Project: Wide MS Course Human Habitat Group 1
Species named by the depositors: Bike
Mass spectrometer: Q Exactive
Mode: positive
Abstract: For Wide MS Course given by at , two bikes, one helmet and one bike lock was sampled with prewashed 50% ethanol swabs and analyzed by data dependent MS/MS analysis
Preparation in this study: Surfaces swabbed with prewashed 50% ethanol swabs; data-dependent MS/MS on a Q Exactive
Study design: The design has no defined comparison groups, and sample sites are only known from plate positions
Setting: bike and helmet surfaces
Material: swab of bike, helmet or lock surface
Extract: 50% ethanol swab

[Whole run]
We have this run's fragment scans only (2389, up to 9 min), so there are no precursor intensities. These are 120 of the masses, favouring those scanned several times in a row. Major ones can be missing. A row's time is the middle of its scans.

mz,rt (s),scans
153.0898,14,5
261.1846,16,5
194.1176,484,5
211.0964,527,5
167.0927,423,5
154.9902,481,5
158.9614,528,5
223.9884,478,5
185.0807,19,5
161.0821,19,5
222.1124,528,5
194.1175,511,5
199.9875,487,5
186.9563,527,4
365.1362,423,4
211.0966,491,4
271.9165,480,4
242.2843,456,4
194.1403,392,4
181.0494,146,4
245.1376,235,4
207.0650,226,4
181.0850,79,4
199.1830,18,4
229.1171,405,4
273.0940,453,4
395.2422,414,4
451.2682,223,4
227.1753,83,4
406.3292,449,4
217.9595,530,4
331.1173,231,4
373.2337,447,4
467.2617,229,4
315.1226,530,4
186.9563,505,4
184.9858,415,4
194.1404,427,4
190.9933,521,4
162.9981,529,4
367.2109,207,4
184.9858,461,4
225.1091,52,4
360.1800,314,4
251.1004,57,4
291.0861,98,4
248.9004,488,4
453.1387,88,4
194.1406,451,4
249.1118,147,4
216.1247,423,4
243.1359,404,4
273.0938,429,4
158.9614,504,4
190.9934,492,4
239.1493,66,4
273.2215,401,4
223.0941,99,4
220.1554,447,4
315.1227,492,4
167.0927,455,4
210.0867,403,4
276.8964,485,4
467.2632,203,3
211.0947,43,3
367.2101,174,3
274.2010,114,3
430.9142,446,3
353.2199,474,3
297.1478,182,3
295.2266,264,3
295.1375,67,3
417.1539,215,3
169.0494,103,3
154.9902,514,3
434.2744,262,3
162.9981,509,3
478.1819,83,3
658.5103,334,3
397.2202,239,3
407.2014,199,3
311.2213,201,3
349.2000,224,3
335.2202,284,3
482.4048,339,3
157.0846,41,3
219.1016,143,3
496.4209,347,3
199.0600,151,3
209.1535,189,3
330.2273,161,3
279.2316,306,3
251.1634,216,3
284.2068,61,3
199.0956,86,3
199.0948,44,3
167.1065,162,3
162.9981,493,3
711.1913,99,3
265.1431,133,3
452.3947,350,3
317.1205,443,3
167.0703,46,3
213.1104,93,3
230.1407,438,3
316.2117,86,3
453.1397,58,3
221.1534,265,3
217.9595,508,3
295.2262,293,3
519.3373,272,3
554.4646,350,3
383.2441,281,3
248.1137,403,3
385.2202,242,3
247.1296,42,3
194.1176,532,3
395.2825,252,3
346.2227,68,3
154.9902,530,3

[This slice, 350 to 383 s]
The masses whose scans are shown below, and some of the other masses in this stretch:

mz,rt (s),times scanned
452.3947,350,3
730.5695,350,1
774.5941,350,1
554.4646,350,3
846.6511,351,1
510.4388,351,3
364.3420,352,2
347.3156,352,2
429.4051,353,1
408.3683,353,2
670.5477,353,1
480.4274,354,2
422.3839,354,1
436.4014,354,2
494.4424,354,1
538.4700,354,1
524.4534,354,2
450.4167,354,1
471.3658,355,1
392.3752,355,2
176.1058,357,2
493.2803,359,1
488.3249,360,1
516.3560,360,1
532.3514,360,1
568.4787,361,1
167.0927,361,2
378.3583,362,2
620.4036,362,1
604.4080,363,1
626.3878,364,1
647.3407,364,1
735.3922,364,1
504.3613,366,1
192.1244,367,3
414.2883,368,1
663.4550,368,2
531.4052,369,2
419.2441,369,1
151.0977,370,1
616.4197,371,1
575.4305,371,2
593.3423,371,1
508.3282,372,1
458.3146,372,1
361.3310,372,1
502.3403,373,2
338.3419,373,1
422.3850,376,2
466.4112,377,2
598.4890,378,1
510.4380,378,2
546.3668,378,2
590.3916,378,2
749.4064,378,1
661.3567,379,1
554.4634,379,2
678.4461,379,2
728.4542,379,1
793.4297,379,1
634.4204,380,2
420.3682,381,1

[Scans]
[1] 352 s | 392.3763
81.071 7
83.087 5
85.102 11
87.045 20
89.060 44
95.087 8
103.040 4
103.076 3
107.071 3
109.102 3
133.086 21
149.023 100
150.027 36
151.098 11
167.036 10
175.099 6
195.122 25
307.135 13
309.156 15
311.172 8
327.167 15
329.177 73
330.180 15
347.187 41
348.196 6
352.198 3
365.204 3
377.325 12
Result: Small ions: 133.086 C6H13O3+, 89.060 C4H9O2+, 87.045 C4H7O2+. Commonly read as 133.086 (polyethylene glycol unit), 89.060 (polyethylene glycol unit), though other structures fit.

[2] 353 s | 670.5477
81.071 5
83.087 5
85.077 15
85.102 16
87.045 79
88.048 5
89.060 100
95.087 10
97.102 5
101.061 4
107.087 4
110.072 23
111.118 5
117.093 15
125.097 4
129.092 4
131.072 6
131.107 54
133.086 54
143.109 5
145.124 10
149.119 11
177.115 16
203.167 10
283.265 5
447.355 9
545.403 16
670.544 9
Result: Tentatively CCCCCCCCCCCCCCOCC(C)OCC(C)OCC(C)OCCOCCOCCOCCOCCOCCO or a related isomer (C35H72O10, [M+NH4]+). Likely class: Organooxygen compounds. A better scan would help confirm this.
Peak assignments:
  m/z 81.071 C6H9+
  m/z 85.102 C6H13+
  m/z 87.045 C4H7O2+
  m/z 107.087 C8H11+
  m/z 131.107 C7H15O2+
  m/z 203.167 C14H21N+•
  m/z 670.544 precursor

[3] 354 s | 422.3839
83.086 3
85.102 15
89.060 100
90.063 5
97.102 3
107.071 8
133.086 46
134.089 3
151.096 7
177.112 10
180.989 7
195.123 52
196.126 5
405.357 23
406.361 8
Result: Tentatively 2-[2-[2-(2-pentadecoxyethoxy)ethoxy]ethoxy]ethanol, CCCCCCCCCCCCCCCOCCOCCOCCOCCO or a related isomer (C23H48O5, [M+NH4]+). Likely class: Organooxygen compounds.
Peak assignments:
  m/z 85.102 C6H13+
  m/z 107.071 C4H11O3+
  m/z 151.096 C6H15O4+
  m/z 195.123 C8H19O5+
  m/z 405.357 C23H49O5+ (loss of NH3)

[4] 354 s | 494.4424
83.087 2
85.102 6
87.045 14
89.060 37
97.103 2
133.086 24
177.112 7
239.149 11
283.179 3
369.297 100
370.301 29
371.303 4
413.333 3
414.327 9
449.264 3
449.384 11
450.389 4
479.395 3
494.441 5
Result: Losses from the precursor: C2H7N to 449.384. Small ions: 133.086 C6H13O3+, 89.060 C4H9O2+, 87.045 C4H7O2+, 85.102 C6H13+. Commonly read as 133.086 (polyethylene glycol unit), 89.060 (polyethylene glycol unit), though other structures fit.

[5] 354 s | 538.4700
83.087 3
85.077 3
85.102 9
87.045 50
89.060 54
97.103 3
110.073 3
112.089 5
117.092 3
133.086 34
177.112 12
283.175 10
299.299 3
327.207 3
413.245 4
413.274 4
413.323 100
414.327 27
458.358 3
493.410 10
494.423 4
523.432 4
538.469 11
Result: Best ion formula, uncertain: C29H64NO7+.
Peak assignments:
  m/z 85.102 C6H13+
  m/z 87.045 C4H7O2+
  m/z 283.175 C12H27O7+
  m/z 493.410 C27H57O7+ (loss of C2H7N)
  m/z 538.469 precursor

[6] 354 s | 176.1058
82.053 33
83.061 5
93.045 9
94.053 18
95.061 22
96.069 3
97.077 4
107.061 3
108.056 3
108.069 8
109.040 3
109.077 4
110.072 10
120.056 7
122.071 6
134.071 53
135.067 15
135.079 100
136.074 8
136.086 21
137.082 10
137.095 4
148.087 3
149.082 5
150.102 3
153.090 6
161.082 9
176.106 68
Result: Small ions: 134.071 C7H8N3+, 122.071 C6H8N3+, 120.056 C6H6N3+.

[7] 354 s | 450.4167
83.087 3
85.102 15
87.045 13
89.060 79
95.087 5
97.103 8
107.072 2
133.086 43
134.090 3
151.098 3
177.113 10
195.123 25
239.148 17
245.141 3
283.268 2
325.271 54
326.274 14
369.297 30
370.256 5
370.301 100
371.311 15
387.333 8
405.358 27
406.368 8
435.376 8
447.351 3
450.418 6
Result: Small ions: 133.086 C6H13O3+, 89.060 C4H9O2+, 87.045 C4H7O2+, 85.102 C6H13+. Commonly read as 133.086 (polyethylene glycol unit), 89.060 (polyethylene glycol unit), though other structures fit.

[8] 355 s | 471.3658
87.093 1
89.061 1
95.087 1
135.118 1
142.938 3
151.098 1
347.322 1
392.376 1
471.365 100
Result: The ion is C25H52NaO6+. Another ion of the same compound would help confirm this.

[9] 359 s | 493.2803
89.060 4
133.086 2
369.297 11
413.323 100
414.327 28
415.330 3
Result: [M+Na]+ of C22H46O8S; probably CCCCCCCCCCCCCCOCCOCCOCCOCCOS(=O)(=O)O or a near isomer. Likely class: Organic sulfuric acids and derivatives.
Peak assignments:
  m/z 369.297 C20H42NaO4+
  m/z 413.323 C22H46NaO5+ (loss of SO3)

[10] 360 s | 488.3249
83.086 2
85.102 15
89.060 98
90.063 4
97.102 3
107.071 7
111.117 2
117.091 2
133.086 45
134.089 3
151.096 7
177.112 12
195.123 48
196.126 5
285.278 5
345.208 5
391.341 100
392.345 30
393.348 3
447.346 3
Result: Appears at about the same time as scan 9, and the two masses fit one molecule, C22H46O8S, as [M+Na]+ there and [M+NH4]+ here. [M+NH4]+ of C22H46O8S; probably CCCCCCCCCCCCCCOCCOCCOCCOCCOS(=O)(=O)O or a near isomer. Likely class: Organic sulfuric acids and derivatives.
Peak assignments:
  m/z 85.102 C6H13+
  m/z 89.060 C4H9O2+
  m/z 107.071 C4H11O3+
  m/z 133.086 C6H13O3+
  m/z 151.096 C6H15O4+
  m/z 177.112 C8H17O4+
  m/z 195.123 C8H19O5+
  m/z 285.278 C18H37O2+
  m/z 391.341 C22H47O5+ (loss of H3NO3S)

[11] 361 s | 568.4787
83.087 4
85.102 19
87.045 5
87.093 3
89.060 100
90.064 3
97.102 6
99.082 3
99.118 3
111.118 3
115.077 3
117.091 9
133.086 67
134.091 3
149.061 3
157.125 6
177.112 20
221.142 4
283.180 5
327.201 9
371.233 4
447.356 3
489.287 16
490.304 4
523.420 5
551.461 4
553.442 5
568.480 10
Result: Ion C30H66NO8+, likely [M+NH4]+ of C30H62O8; structure open. Likely class: Organooxygen compounds.
Peak assignments:
  m/z 85.102 C6H13+
  m/z 97.102 C7H13+
  m/z 117.091 C6H13O2+
  m/z 327.201 C14H31O8+
  m/z 523.420 C28H59O8+ (loss of C2H7N)
  m/z 568.480 precursor
Ranked candidates for C30H62O8 [M+NH4]+:
  CCCCCCCCCCCCCCCCOCCOCCOCCOCCOCCOCCOCCO, p=53%
  none of these, p=47%

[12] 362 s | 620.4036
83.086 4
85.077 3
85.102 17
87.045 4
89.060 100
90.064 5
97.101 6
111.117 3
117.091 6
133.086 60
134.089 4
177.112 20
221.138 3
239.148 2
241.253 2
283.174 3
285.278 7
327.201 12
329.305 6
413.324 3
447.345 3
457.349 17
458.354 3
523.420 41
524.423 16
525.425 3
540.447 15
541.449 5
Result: [M+NH4]+ of C28H58O11S; probably CCCCCCCCCCCCCCOCCOCCOCCOCCOCCOCCOCCOS(=O)(=O)O or a near isomer. Likely class: Organic sulfuric acids and derivatives.
Peak assignments:
  m/z 83.086 C6H11+
  m/z 85.102 C6H13+
  m/z 87.045 C4H7O2+
  m/z 89.060 C4H9O2+
  m/z 97.101 C7H13+
  m/z 117.091 C6H13O2+
  m/z 133.086 C6H13O3+
  m/z 177.112 C8H17O4+
  m/z 285.278 C18H37O2+
  m/z 327.201 C14H31O8+
  m/z 329.305 C20H41O3+
  m/z 523.420 C28H59O8+ (loss of H3NO3S)

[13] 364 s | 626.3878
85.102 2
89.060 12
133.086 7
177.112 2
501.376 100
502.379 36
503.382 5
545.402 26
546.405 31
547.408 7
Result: Small ions: 133.086 C6H13O3+, 89.060 C4H9O2+.

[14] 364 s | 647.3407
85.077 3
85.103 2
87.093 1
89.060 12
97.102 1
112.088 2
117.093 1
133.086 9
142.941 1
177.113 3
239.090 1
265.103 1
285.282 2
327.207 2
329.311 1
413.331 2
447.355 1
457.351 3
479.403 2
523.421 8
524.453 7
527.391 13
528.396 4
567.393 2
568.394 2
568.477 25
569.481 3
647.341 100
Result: Appears at about the same time as scan 12, and the two masses fit one molecule, C28H58O11S, as [M+NH4]+ there and [M+2Na-H]+ here. From this scan alone: Small ions: 133.086 C6H13O3+, 89.060 C4H9O2+, 85.077 C4H9N2+. Commonly read as 133.086 (polyethylene glycol unit), 89.060 (polyethylene glycol unit), though other structures fit.

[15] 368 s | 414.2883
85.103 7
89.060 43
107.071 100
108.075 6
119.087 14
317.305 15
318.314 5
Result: Tentatively 2-(2-pentadecoxyethoxy)ethyl hydrogen sulfate, CCCCCCCCCCCCCCCOCCOCCOS(=O)(=O)O or a related isomer (C19H40O6S, [M+NH4]+). Likely class: Organic sulfuric acids and derivatives.
Peak assignments:
  m/z 89.060 C4H9O2+
  m/z 107.071 C4H11O3+
  m/z 317.305 C19H41O3+ (loss of H3NO3S)

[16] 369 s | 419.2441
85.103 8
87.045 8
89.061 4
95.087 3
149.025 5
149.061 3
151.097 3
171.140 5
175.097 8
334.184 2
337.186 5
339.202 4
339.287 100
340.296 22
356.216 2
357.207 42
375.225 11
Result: Elutes with scan 15, and together they fit one molecule, C19H40O6S, as [M+NH4]+ there and [M+Na]+ here. So this ion is probably C19H40NaO6S+.
Peak assignments:
  m/z 175.097 C8H15O4+
  m/z 339.287 C19H40NaO3+ (loss of SO3)
  m/z 357.207 C17H34NaO4S+ (loss of C2H6O2)
Ranked candidates for C19H40O6S [M+Na]+:
  2-(2-pentadecoxyethoxy)ethyl hydrogen sulfate, CCCCCCCCCCCCCCCOCCOCCOS(=O)(=O)O, p=10%
  [(2R)-3-hexadecoxy-2-hydroxypropyl] hydrogen sulfate, CCCCCCCCCCCCCCCCOCC(O)COS(=O)(=O)O, p=8%
  1,3-bis(2-ethylhexoxy)propan-2-yl hydrogen sulfate, CCCCC(CC)COCC(COCC(CC)CCCC)OS(=O)(=O)O, p=4%
  none of these, p=78%

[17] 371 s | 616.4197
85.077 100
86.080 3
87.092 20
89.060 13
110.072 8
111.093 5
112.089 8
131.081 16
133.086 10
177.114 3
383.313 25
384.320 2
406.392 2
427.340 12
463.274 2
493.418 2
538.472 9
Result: Small ions: 133.086 C6H13O3+, 131.081 C5H11N2O2+, 89.060 C4H9O2+, 87.092 C4H11N2+, 85.077 C4H9N2+.

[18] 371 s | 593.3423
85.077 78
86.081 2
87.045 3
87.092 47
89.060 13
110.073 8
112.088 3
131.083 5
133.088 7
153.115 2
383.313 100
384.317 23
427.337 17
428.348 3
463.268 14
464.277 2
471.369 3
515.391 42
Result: Small ions: 89.060 C4H9O2+, 87.092 C4H11N2+, 85.077 C4H9N2+.

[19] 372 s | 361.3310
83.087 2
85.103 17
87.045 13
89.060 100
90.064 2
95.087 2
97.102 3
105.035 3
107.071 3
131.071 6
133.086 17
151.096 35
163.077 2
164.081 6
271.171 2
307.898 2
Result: The ion is C21H45O4+. Another ion of the same compound would help confirm this.
Peak assignments:
  m/z 87.045 C4H7O2+
  m/z 131.071 C6H11O3+
  m/z 151.096 C6H15O4+

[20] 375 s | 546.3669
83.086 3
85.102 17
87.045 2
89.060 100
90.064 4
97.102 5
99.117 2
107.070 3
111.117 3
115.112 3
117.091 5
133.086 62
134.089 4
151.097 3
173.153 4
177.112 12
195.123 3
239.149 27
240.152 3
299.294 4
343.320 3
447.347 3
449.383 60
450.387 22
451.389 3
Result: Ion C25H56NO9S+, likely [M+NH4]+ of C25H52O9S; structure open. Likely class: Organic sulfuric acids and derivatives.
Peak assignments:
  m/z 85.102 C6H13+
  m/z 89.060 C4H9O2+
  m/z 97.102 C7H13+
  m/z 117.091 C6H13O2+
  m/z 133.086 C6H13O3+
  m/z 173.153 C10H21O2+
  m/z 177.112 C8H17O4+
  m/z 239.149 C10H23O6+
  m/z 299.294 C19H39O2+
  m/z 449.383 C25H53O6+ (loss of H3NO3S)
Ranked candidates for C25H52O9S [M+NH4]+:
  CCCCCCCCCCCCCCCOCCOCCOCCOCCOCCOS(=O)(=O)O, p=47%
  none of these, p=53%

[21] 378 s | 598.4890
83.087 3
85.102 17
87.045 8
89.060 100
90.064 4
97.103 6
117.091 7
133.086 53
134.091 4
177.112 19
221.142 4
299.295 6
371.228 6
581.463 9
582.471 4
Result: The ion is C31H68NO9+. Likely class: Organooxygen compounds.
Peak assignments:
  m/z 85.102 C6H13+
  m/z 87.045 C4H7O2+
  m/z 117.091 C6H13O2+
  m/z 299.295 C19H39O2+
  m/z 371.228 C16H35O9+
  m/z 581.463 C31H65O9+ (loss of NH3)

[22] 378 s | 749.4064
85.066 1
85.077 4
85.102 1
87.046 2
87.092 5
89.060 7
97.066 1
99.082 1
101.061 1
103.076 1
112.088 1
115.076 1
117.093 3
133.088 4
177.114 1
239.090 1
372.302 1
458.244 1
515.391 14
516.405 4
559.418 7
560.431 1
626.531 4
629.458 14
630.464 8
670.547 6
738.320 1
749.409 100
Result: Small ions: 89.060 C4H9O2+, 87.092 C4H11N2+. Commonly read as 89.060 (polyethylene glycol unit), though other structures fit.

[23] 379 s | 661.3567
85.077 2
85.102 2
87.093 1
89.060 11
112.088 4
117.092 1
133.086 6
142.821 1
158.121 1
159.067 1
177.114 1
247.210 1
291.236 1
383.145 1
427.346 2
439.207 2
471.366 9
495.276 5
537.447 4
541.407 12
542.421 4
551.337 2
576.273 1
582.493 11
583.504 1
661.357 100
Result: Small ions: 133.086 C6H13O3+, 89.060 C4H9O2+. Commonly read as 133.086 (polyethylene glycol unit), 89.060 (polyethylene glycol unit), though other structures fit.

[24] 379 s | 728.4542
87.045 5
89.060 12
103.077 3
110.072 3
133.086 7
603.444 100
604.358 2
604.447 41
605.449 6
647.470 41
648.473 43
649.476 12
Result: Small ions: 133.086 C6H13O3+, 89.060 C4H9O2+, 87.045 C4H7O2+.

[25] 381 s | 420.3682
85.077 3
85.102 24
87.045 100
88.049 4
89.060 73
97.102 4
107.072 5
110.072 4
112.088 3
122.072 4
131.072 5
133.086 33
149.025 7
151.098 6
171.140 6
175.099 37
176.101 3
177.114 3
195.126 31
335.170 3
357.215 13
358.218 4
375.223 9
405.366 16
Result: Best ion formula, uncertain: C23H50NO5+. Another ion of the same compound would help confirm this.
Peak assignments:
  m/z 85.102 C6H13+
  m/z 87.045 C4H7O2+

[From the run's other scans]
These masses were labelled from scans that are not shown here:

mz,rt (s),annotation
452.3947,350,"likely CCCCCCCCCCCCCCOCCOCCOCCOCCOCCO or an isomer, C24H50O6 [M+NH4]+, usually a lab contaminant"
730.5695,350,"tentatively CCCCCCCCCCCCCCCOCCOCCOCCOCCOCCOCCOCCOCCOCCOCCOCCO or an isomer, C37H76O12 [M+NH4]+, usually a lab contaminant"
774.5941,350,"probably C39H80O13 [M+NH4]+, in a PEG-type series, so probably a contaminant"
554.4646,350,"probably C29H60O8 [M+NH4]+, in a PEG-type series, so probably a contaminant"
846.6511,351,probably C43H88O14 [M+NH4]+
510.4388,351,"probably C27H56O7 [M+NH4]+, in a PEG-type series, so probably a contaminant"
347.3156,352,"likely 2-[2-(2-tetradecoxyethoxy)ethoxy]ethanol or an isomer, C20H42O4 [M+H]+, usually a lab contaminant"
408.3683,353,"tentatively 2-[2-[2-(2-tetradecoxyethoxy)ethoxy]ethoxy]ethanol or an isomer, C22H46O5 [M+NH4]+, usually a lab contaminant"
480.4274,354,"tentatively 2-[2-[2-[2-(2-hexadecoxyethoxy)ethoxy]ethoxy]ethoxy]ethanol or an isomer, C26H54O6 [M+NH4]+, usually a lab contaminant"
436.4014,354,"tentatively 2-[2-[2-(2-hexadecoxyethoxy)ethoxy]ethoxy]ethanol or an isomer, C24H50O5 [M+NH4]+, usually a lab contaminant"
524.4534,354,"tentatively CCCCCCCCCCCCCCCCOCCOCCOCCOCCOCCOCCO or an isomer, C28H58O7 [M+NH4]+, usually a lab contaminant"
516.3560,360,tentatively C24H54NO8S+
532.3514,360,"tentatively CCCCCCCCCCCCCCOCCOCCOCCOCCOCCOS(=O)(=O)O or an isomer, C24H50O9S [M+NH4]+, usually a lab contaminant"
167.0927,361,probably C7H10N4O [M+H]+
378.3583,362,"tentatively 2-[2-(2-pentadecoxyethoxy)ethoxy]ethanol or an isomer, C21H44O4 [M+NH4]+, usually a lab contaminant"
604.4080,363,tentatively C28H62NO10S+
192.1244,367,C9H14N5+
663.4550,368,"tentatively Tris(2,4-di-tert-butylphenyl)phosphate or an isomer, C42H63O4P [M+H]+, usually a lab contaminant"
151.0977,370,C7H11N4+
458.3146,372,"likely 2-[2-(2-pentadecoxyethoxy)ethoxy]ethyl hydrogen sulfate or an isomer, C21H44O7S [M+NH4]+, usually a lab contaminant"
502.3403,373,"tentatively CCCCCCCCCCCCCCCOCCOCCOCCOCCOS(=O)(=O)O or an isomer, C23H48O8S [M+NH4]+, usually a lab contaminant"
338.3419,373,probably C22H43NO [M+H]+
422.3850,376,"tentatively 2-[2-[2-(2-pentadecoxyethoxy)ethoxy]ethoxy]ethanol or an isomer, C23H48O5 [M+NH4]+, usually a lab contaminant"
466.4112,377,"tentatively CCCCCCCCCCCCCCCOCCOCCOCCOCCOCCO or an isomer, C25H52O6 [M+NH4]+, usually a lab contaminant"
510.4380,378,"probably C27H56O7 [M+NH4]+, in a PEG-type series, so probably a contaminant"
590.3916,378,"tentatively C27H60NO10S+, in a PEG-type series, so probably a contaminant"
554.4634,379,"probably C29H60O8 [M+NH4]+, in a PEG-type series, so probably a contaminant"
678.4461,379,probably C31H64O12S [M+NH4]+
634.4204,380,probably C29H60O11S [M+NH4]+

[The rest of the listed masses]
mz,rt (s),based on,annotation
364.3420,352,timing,"probably [M+NH4]+ of the molecule that gives 347.3156 (likely 2-[2-(2-tetradecoxyethoxy)ethoxy]ethanol or an isomer), usually a lab contaminant"
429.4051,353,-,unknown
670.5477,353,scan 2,"tentatively CCCCCCCCCCCCCCOCC(C)OCC(C)OCC(C)OCCOCCOCCOCCOCCOCCO or an isomer, C35H72O10 [M+NH4]+, usually a lab contaminant"
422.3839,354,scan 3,"tentatively 2-[2-[2-(2-pentadecoxyethoxy)ethoxy]ethoxy]ethanol or an isomer, C23H48O5 [M+NH4]+, usually a lab contaminant"
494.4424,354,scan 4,unknown
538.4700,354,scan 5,tentatively C29H64NO7+
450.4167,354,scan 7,unknown
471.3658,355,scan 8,probably C25H52NaO6+
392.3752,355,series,"likely a PEG-type polymer or detergent, in a series 44.026 Da apart in neutral mass"
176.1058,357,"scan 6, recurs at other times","unknown (perhaps background, or a peak's tail)"
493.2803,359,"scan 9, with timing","probably [M+Na]+ of the molecule that gives 488.3249 (likely CCCCCCCCCCCCCCOCCOCCOCCOCCOS(=O)(=O)O or an isomer), usually a lab contaminant"
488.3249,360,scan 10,"likely CCCCCCCCCCCCCCOCCOCCOCCOCCOS(=O)(=O)O or an isomer, C22H46O8S [M+NH4]+, usually a lab contaminant"
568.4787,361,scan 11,"probably C30H62O8 [M+NH4]+, in a PEG-type series, so probably a contaminant"
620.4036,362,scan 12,"likely CCCCCCCCCCCCCCOCCOCCOCCOCCOCCOCCOCCOS(=O)(=O)O or an isomer, C28H58O11S [M+NH4]+, usually a lab contaminant"
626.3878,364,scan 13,unknown
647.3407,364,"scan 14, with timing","probably [M+2Na-H]+ of the molecule that gives 620.4036 (C28H58O11S), usually a lab contaminant"
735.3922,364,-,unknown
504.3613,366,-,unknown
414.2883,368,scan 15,"tentatively 2-(2-pentadecoxyethoxy)ethyl hydrogen sulfate or an isomer, C19H40O6S [M+NH4]+, usually a lab contaminant"
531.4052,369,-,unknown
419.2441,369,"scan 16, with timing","probably [M+Na]+ of the molecule that gives 414.2883 (C19H40O6S), usually a lab contaminant"
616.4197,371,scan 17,unknown
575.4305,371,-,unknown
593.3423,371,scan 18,unknown
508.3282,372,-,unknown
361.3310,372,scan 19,probably C21H45O4+
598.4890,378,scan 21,"C31H68NO9+, in a PEG-type series, so probably a contaminant"
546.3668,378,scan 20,"probably C25H52O9S [M+NH4]+, in a PEG-type series, so probably a contaminant"
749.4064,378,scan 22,unknown
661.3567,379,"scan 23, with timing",probably [M+2Na-H]+ of the molecule that gives 634.4204 (C29H60O11S)
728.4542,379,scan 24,unknown
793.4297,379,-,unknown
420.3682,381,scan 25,tentatively C23H50NO5+

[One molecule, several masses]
- At 352 s, 2 masses probably come from one molecule, likely 2-[2-(2-tetradecoxyethoxy)ethoxy]ethanol or an isomer (C20H42O4), usually a lab contaminant: 347.3156 [M+H]+ and 364.3420 [M+NH4]+.
- At 360 s, 2 masses probably come from one molecule, likely CCCCCCCCCCCCCCOCCOCCOCCOCCOS(=O)(=O)O or an isomer (C22H46O8S), usually a lab contaminant: 488.3249 [M+NH4]+ and 493.2803 [M+Na]+.
- At 362 s, 2 masses probably come from one molecule, likely CCCCCCCCCCCCCCOCCOCCOCCOCCOCCOCCOCCOS(=O)(=O)O or an isomer (C28H58O11S), usually a lab contaminant: 620.4036 [M+NH4]+ and 647.3407 [M+2Na-H]+.
- At 368 s, 2 masses probably come from one molecule, tentatively 2-(2-pentadecoxyethoxy)ethyl hydrogen sulfate or an isomer (C19H40O6S), usually a lab contaminant: 414.2883 [M+NH4]+ and 419.2441 [M+Na]+.
- At 380 s, 2 masses probably come from one molecule, C29H60O11S: 634.4204 [M+NH4]+ and 661.3567 [M+2Na-H]+.